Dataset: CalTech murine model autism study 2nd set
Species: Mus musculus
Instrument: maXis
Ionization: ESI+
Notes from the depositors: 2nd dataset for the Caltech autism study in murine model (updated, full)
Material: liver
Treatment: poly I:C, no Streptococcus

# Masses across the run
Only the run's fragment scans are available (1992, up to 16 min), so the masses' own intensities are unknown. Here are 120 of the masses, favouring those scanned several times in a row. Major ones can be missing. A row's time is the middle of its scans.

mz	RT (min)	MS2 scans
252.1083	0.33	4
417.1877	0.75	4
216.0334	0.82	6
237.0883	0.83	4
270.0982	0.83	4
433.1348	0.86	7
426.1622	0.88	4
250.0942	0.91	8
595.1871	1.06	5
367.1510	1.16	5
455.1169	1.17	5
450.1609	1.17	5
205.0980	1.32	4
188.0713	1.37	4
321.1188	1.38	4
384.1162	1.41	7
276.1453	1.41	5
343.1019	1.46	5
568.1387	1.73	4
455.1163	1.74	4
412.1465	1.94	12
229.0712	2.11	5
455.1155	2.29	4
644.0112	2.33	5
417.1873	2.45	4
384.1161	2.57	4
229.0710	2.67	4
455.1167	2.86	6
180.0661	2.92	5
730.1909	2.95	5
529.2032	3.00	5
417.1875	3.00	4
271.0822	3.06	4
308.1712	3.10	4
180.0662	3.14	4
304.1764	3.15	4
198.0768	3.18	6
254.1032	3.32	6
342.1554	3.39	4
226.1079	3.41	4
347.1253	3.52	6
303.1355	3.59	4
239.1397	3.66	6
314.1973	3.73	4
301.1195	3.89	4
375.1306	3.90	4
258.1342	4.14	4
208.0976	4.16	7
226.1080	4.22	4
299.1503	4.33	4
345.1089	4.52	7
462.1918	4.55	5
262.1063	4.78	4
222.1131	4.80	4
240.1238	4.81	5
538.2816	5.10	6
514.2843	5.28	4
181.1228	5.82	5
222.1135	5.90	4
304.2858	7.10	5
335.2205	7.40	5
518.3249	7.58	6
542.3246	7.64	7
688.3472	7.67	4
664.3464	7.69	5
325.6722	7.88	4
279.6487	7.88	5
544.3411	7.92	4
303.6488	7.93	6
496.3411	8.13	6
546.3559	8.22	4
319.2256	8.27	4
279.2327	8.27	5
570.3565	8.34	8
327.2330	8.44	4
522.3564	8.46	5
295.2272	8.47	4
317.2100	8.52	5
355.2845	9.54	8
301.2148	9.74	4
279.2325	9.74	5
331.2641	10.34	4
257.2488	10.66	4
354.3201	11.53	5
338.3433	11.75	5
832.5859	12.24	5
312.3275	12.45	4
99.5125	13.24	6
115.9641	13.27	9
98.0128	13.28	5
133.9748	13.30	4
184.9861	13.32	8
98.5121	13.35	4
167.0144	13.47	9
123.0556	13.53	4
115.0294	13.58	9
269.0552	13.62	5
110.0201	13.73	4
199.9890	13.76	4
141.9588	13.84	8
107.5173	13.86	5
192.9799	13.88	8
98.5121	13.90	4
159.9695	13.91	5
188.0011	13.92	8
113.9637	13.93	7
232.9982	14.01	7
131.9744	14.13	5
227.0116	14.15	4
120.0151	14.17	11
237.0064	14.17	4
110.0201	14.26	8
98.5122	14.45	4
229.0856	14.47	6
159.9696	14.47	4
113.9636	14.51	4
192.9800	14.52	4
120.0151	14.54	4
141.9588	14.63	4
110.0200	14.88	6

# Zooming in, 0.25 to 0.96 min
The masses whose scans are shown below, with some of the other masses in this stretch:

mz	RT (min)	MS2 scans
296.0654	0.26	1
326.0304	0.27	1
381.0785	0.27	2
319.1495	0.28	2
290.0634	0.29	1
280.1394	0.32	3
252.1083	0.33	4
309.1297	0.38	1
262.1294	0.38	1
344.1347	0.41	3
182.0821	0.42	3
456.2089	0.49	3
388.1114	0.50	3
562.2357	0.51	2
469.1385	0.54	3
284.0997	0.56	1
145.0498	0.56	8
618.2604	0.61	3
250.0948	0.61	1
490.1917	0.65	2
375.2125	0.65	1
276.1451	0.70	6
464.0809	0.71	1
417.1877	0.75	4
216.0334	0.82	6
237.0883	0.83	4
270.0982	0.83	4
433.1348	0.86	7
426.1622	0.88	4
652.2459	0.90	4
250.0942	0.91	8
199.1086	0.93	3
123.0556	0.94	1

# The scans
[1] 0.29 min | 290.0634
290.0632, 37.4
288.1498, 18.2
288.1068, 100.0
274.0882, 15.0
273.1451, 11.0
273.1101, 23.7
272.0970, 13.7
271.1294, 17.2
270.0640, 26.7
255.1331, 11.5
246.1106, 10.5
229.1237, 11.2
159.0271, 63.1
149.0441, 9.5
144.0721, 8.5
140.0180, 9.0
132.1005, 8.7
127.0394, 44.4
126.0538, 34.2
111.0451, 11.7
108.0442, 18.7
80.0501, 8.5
Ion formula probably C9H17KNO7+. Another ion of the same compound would help confirm this.

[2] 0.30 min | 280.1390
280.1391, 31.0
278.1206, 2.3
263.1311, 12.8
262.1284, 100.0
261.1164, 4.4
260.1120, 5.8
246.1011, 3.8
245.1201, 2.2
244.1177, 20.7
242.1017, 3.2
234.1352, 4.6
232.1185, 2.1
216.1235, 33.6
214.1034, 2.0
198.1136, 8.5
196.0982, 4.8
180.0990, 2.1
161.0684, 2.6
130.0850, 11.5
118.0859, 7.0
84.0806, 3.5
Ion C11H22NO7+, likely [M+H]+ of C11H21NO7; structure open. (p = 0.96). Class: Carboxylic acids and derivatives.
Peak assignments:
  118.0859: C5H12NO2+ (loss of C6H10O5)
  196.0982: C10H14NO3+
  198.1136: C10H16NO3+
  216.1235: C10H18NO4+ (loss of CH2O2 + H2O)
  234.1352: C10H20NO5+ (loss of CH2O2)
  244.1177: C11H18NO5+ (loss of 2 H2O)
  262.1284: C11H20NO6+ (loss of H2O)
  280.1391: C11H22NO7+ precursor
Ranked candidates for C11H21NO7 [M+H]+:
  N-(1-Deoxy-1-fructosyl)valine, CC(C)C(NCC1(O)OC(CO)C(O)C1O)C(=O)O: 15%
  CC(C)C(NCC(=O)C(O)C(O)C(O)CO)C(=O)O: 8%
  N-(1-deoxy-fructopyranos-1-yl)-valine betaine, CC(C)C(NCC1(O)OCC(O)C(O)C1O)C(=O)O: 7%
  not listed: 70%

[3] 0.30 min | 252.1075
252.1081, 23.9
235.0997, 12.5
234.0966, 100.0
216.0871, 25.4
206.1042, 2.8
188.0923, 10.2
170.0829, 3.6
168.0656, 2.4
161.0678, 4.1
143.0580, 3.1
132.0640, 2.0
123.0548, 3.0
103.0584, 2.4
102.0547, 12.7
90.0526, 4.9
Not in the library, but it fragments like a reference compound (O=CC(NCC(O)CO)C(O)C(O)C(O)CO) offset by -2.0157 = -H2. So [M+H]+ of C9H17NO7. The formula is firmer than the structure.
Peak assignments:
  102.0547: C4H8NO2+ (loss of C5H10O5)
  168.0656: C8H10NO3+
  188.0923: C8H14NO4+ (loss of CH2O2 + H2O)
  216.0871: C9H14NO5+ (loss of 2 H2O)
  234.0966: C9H16NO6+ (loss of H2O)
  252.1081: C9H18NO7+ precursor

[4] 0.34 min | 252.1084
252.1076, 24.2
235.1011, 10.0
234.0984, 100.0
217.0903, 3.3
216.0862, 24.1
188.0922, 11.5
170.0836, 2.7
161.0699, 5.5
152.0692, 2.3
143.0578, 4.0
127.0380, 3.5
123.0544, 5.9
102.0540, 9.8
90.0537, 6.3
Ion C9H18NO7+, likely [M+H]+ of C9H17NO7; structure open. (p = 0.97). Class: Carboxylic acids and derivatives.
Peak assignments:
  188.0922: C8H14NO4+ (loss of CH2O2 + H2O)
  216.0862: C9H14NO5+ (loss of 2 H2O)
  234.0984: C9H16NO6+ (loss of H2O)
  252.1076: C9H18NO7+ precursor
Ranked candidates for C9H17NO7 [M+H]+:
  N-(1-Deoxy-1-fructosyl)alanine, CC(NCC1(O)OC(CO)C(O)C1O)C(=O)O: 21%
  N-(1-deoxy-fructopyranos-1-yl)-alanine betaine, CC(NCC1(O)OCC(O)C(O)C1O)C(=O)O: 16%
  CC(NC(C=O)C(O)C(O)C(O)CO)C(=O)O: 14%
  CC(NCC(=O)C(O)C(O)C(O)CO)C(=O)O: 4%
  not listed: 45%

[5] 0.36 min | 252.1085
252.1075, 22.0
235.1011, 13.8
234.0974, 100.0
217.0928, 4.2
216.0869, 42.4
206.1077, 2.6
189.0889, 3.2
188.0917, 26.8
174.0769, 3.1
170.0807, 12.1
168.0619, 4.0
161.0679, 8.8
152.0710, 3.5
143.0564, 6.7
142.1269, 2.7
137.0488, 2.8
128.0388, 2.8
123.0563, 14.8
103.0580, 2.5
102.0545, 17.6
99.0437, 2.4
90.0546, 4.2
Ion C9H18NO7+, likely [M+H]+ of C9H17NO7; structure open. (p = 0.96). Class: Carboxylic acids and derivatives.
Peak assignments:
  90.0546: C3H8NO2+ (loss of C6H10O5)
  102.0545: C4H8NO2+ (loss of C5H10O5)
  170.0807: C8H12NO3+
  188.0917: C8H14NO4+ (loss of CH2O2 + H2O)
  216.0869: C9H14NO5+ (loss of 2 H2O)
  234.0974: C9H16NO6+ (loss of H2O)
  252.1075: C9H18NO7+ precursor
Ranked candidates for C9H17NO7 [M+H]+:
  N-(1-Deoxy-1-fructosyl)alanine, CC(NCC1(O)OC(CO)C(O)C1O)C(=O)O: 21%
  N-(1-deoxy-fructopyranos-1-yl)-alanine betaine, CC(NCC1(O)OCC(O)C(O)C1O)C(=O)O: 16%
  CC(NC(C=O)C(O)C(O)C(O)CO)C(=O)O: 14%
  CC(NCC(=O)C(O)C(O)C(O)CO)C(=O)O: 4%
  not listed: 45%

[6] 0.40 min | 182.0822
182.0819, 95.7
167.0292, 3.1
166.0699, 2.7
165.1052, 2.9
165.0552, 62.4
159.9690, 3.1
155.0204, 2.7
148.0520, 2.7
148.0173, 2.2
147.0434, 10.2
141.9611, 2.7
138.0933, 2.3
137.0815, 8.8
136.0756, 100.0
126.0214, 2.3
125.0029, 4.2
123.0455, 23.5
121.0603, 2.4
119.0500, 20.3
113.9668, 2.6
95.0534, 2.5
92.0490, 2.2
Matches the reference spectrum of Tyrosine. Formula C9H11NO3, ion [M+H]+, structure c1cc(CC(N)C(=O)O)ccc1O. A positional isomer or stereoisomer could give the same spectrum. Belongs to Carboxylic acids and derivatives.
Peak assignments:
  119.0500: C8H7O+ (loss of CH5NO2)
  136.0756: C8H10NO+ (loss of CH2O2)
  165.0552: C9H9O3+ (loss of NH3)
  182.0819: C9H12NO3+ precursor

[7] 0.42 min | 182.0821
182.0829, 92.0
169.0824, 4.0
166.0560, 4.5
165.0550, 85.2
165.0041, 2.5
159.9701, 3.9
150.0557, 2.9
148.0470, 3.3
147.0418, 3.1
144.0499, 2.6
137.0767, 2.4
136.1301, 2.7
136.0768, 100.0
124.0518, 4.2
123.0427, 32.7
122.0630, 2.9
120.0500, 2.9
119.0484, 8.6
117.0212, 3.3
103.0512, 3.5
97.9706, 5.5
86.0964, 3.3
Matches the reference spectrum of Tyrosine. Formula C9H11NO3, ion [M+H]+, structure NC(Cc1ccc(O)cc1)C(=O)O. (Organic acids and derivatives > Carboxylic acids and derivatives).
Peak assignments:
  136.0768: C8H10NO+ (loss of CH2O2)
  165.0550: C9H9O3+ (loss of NH3)
  182.0829: C9H12NO3+ precursor

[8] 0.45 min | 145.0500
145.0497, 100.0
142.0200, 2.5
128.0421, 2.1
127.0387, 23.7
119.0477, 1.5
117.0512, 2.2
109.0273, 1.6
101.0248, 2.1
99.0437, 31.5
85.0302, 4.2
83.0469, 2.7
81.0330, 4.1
Ion formula C6H9O4+; adduct and structure open. (p = 1.00).
Peak assignments:
  81.0330: C5H5O+ (loss of CH2O2 + H2O)
  99.0437: C5H7O2+ (loss of CH2O2)
  127.0387: C6H7O3+ (loss of H2O)
  145.0497: C6H9O4+ precursor

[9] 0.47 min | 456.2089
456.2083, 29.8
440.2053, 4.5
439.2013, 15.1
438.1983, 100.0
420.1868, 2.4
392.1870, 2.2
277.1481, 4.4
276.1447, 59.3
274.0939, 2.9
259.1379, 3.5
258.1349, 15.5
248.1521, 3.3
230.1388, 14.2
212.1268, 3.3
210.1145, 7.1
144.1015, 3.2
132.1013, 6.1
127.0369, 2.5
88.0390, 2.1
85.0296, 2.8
Ion C18H34NO12+, likely [M+H]+ of C18H33NO12; structure open. (p = 0.97).
Peak assignments:
  132.1013: C6H14NO2+
  230.1388: C11H20NO4+
  258.1349: C12H20NO5+ (loss of C6H14O7)
  276.1447: C12H22NO6+ (loss of C6H12O6)
  438.1983: C18H32NO11+ (loss of H2O)
  456.2083: C18H34NO12+ precursor

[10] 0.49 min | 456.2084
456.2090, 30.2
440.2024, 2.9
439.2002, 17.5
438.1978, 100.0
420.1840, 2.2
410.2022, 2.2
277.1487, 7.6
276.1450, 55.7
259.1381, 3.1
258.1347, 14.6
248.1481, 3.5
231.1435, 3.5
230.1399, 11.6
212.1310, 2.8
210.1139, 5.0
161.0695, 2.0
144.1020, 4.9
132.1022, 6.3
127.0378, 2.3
Ion C18H34NO12+, likely [M+H]+ of C18H33NO12; structure open. (p = 0.97).
Peak assignments:
  132.1022: C6H14NO2+
  144.1020: C7H14NO2+
  210.1139: C11H16NO3+
  230.1399: C11H20NO4+
  258.1347: C12H20NO5+ (loss of C6H14O7)
  276.1450: C12H22NO6+ (loss of C6H12O6)
  438.1978: C18H32NO11+ (loss of H2O)
  456.2090: C18H34NO12+ precursor

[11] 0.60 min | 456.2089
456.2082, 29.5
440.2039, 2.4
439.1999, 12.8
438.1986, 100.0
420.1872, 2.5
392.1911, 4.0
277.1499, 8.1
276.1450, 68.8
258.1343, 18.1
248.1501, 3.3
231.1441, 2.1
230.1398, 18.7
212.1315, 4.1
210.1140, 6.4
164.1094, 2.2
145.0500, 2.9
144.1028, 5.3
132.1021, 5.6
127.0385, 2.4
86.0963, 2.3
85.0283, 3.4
Ion C18H34NO12+, likely [M+H]+ of C18H33NO12; structure open. (p = 0.97).
Peak assignments:
  132.1021: C6H14NO2+
  144.1028: C7H14NO2+
  210.1140: C11H16NO3+
  230.1398: C11H20NO4+
  258.1343: C12H20NO5+ (loss of C6H14O7)
  276.1450: C12H22NO6+ (loss of C6H12O6)
  438.1986: C18H32NO11+ (loss of H2O)
  456.2082: C18H34NO12+ precursor

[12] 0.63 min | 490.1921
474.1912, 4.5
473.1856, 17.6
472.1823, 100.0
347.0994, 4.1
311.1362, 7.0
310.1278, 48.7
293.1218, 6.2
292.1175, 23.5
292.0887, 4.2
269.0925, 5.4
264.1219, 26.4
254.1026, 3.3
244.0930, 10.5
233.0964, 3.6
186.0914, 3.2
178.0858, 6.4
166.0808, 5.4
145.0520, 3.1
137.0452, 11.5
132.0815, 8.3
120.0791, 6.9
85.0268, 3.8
Ion C21H32NO12+, likely [M+H]+ of C21H31NO12; structure open. (p = 0.96).
Peak assignments:
  132.0815: C9H10N+
  137.0452: C4H9O5+
  178.0858: C10H12NO2+
  292.0887: C7H18NO11+ (loss of C14H14O)
  292.1175: C15H18NO5+ (loss of C6H14O7)
  310.1278: C15H20NO6+ (loss of C6H12O6)
  311.1362: C12H23O9+ (loss of C9H9NO3)
  347.0994: C14H19O10+ (loss of C7H13NO2)
  472.1823: C21H30NO11+ (loss of H2O)

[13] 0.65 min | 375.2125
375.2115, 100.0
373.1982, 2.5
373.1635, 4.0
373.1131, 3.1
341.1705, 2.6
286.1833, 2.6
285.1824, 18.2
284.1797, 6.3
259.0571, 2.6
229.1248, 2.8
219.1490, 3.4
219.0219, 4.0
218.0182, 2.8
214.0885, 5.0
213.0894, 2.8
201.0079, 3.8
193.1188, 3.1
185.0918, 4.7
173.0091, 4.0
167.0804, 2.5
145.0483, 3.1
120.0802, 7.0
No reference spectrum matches. No formula scored well. Fragments with one fitting formula: 173.0091 C6H5O6+, 120.0802 C8H10N+. Commonly read as 120.0802 (phenylalanine immonium), though other structures fit.

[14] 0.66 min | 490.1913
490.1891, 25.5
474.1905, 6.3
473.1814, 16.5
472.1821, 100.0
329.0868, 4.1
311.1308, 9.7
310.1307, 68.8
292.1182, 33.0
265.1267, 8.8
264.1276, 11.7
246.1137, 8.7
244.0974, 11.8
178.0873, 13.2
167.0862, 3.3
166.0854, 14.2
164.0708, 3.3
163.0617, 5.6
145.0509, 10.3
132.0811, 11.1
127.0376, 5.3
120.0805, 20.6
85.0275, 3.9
Ion C21H32NO12+, likely [M+H]+ of C21H31NO12; structure open. (p = 0.98).
Peak assignments:
  120.0805: C8H10N+
  132.0811: C9H10N+
  178.0873: C10H12NO2+
  244.0974: C14H14NO3+
  246.1137: C14H16NO3+
  292.1182: C15H18NO5+ (loss of C6H14O7)
  310.1307: C15H20NO6+ (loss of C6H12O6)
  329.0868: C14H17O9+ (loss of C7H15NO3)
  472.1821: C21H30NO11+ (loss of H2O)
  490.1891: C21H32NO12+ precursor

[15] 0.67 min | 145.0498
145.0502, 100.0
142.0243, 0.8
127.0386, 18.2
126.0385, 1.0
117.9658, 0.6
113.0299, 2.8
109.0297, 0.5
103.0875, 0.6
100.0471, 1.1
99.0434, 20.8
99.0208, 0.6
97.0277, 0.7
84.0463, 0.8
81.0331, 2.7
Ion formula C6H9O4+; adduct and structure open. (p = 1.00).
Peak assignments:
  81.0331: C5H5O+ (loss of CH2O2 + H2O)
  99.0434: C5H7O2+ (loss of CH2O2)
  127.0386: C6H7O3+ (loss of H2O)
  145.0502: C6H9O4+ precursor

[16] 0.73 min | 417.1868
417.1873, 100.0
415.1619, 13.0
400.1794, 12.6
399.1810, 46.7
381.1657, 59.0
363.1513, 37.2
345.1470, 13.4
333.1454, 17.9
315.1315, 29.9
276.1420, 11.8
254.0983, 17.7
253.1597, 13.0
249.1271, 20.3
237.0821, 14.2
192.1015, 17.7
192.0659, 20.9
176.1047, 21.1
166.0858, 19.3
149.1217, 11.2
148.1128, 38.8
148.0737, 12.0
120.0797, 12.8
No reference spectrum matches. No formula scored well. Precursor loses 2 H2O to 381.1657. Fragments with one fitting formula: 148.1128 C10H14N+.

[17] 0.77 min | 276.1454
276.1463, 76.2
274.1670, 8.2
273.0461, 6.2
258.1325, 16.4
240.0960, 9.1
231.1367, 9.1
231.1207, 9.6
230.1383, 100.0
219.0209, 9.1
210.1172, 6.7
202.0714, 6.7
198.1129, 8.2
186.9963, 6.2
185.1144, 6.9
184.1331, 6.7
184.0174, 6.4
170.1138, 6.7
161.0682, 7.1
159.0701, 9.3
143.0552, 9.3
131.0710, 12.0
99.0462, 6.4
Ion formula C12H22NO6+; adduct and structure open. (p = 0.96). Class: Carboxylic acids and derivatives.
Peak assignments:
  131.0710: C6H11O3+ (loss of C6H11NO3)
  184.1331: C10H18NO2+ (loss of C2H4O4)
  198.1129: C10H16NO3+ (loss of C2H6O3)
  202.0714: C8H12NO5+ (loss of C4H10O)
  230.1383: C11H20NO4+ (loss of CH2O2)
  276.1463: C12H22NO6+ precursor

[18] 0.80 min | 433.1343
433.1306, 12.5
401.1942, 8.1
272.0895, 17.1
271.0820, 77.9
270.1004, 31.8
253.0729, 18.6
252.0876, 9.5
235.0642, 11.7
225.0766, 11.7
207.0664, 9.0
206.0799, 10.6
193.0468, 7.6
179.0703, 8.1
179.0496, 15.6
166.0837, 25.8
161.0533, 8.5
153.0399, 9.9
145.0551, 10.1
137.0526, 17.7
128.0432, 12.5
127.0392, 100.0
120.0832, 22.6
Ion formula C18H25O12+; adduct and structure open. (p = 0.90).
Peak assignments:
  127.0392: C6H7O3+
  153.0399: C4H9O6+
  179.0496: C13H7O+
  179.0703: C10H11O3+
  207.0664: C11H11O4+
  225.0766: C11H13O5+
  271.0820: C12H15O7+ (loss of C6H10O5)
  272.0895: C12H16O7+•
  433.1306: C18H25O12+ precursor

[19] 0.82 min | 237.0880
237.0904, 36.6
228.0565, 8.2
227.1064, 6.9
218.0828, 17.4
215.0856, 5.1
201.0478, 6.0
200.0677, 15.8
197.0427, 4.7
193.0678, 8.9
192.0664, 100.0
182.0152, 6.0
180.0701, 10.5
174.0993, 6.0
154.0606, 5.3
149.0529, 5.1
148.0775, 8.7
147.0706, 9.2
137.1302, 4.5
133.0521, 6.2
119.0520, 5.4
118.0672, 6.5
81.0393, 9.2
Ion formula C11H13N2O4+; adduct and structure open. (p = 0.91).
Peak assignments:
  192.0664: C10H10NO3+ (loss of CH3NO)
  237.0904: C11H13N2O4+ precursor

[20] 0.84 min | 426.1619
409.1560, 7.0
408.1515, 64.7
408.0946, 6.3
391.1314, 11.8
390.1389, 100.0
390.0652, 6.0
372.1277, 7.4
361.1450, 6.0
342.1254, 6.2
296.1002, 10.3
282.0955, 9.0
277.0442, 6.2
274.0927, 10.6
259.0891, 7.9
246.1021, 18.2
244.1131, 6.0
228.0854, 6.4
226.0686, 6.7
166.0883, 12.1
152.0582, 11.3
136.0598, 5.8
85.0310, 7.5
Ion formula C16H28NO12+; adduct and structure open. A better scan would help confirm this. (p = 0.93).
Peak assignments:
  136.0598: C4H10NO4+
  274.0927: C11H16NO7+ (loss of C5H12O5)
  390.1389: C16H24NO10+ (loss of 2 H2O)
  408.1515: C16H26NO11+ (loss of H2O)

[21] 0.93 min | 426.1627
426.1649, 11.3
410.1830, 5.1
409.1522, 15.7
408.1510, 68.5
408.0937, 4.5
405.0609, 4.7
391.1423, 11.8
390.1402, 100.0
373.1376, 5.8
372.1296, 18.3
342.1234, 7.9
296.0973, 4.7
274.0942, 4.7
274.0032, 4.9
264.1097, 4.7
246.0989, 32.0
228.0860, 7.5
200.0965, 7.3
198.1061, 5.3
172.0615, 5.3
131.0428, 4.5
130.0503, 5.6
Ion formula C16H28NO12+; adduct and structure open. (p = 0.98).
Peak assignments:
  130.0503: C5H8NO3+
  172.0615: C7H10NO4+
  228.0860: C10H14NO5+ (loss of C6H14O7)
  246.0989: C10H16NO6+ (loss of C6H12O6)
  264.1097: C10H18NO7+ (loss of C6H10O5)
  274.0032: C5H8NO12+ (loss of C11H20)
  274.0942: C11H16NO7+ (loss of C5H12O5)
  296.0973: C10H18NO9+ (loss of C6H10O3)
  372.1296: C16H22NO9+ (loss of 3 H2O)
  390.1402: C16H24NO10+ (loss of 2 H2O)
  408.1510: C16H26NO11+ (loss of H2O)
  426.1649: C16H28NO12+ precursor

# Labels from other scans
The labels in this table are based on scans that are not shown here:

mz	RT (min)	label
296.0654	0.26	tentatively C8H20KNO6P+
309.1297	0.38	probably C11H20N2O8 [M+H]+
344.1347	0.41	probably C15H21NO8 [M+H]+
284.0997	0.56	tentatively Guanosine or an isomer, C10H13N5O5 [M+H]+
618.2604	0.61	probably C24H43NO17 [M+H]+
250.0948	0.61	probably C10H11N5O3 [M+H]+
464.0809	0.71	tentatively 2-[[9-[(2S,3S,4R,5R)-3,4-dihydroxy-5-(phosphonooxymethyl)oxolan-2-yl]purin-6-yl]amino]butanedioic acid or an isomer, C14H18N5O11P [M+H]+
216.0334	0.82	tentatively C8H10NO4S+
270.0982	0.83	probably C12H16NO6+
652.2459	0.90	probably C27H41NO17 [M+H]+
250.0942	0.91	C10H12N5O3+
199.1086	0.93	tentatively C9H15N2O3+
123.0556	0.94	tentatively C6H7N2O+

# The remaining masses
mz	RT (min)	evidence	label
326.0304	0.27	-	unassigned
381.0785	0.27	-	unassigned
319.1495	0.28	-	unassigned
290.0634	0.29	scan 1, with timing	probably [M+K]+ of the molecule that gives 252.1083 (C9H17NO7)
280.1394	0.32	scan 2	probably C11H21NO7 [M+H]+
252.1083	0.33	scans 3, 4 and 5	probably C9H17NO7 [M+H]+
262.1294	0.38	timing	probably [M+H-H2O]+ of the molecule that gives 280.1394 (C11H21NO7)
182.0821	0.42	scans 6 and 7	putatively Tyrosine, C9H11NO3 [M+H]+
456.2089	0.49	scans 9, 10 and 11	probably C18H33NO12 [M+H]+
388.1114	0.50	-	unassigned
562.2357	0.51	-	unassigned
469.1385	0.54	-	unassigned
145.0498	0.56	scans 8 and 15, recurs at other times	C6H9O4+ (perhaps background, or a peak's tail)
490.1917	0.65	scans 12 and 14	probably C21H31NO12 [M+H]+
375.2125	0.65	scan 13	unassigned
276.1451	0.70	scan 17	C12H22NO6+
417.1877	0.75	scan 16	unassigned
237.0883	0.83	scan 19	C11H13N2O4+
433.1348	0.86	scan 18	C18H25O12+
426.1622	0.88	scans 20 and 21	probably C16H28NO12+

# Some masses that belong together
- At 0.32 min, 2 masses probably come from one molecule, C11H21NO7: 280.1394 [M+H]+ and 262.1294 [M+H-H2O]+.
- At 0.33 min, 2 masses probably come from one molecule, C9H17NO7: 252.1083 [M+H]+ and 290.0634 [M+K]+.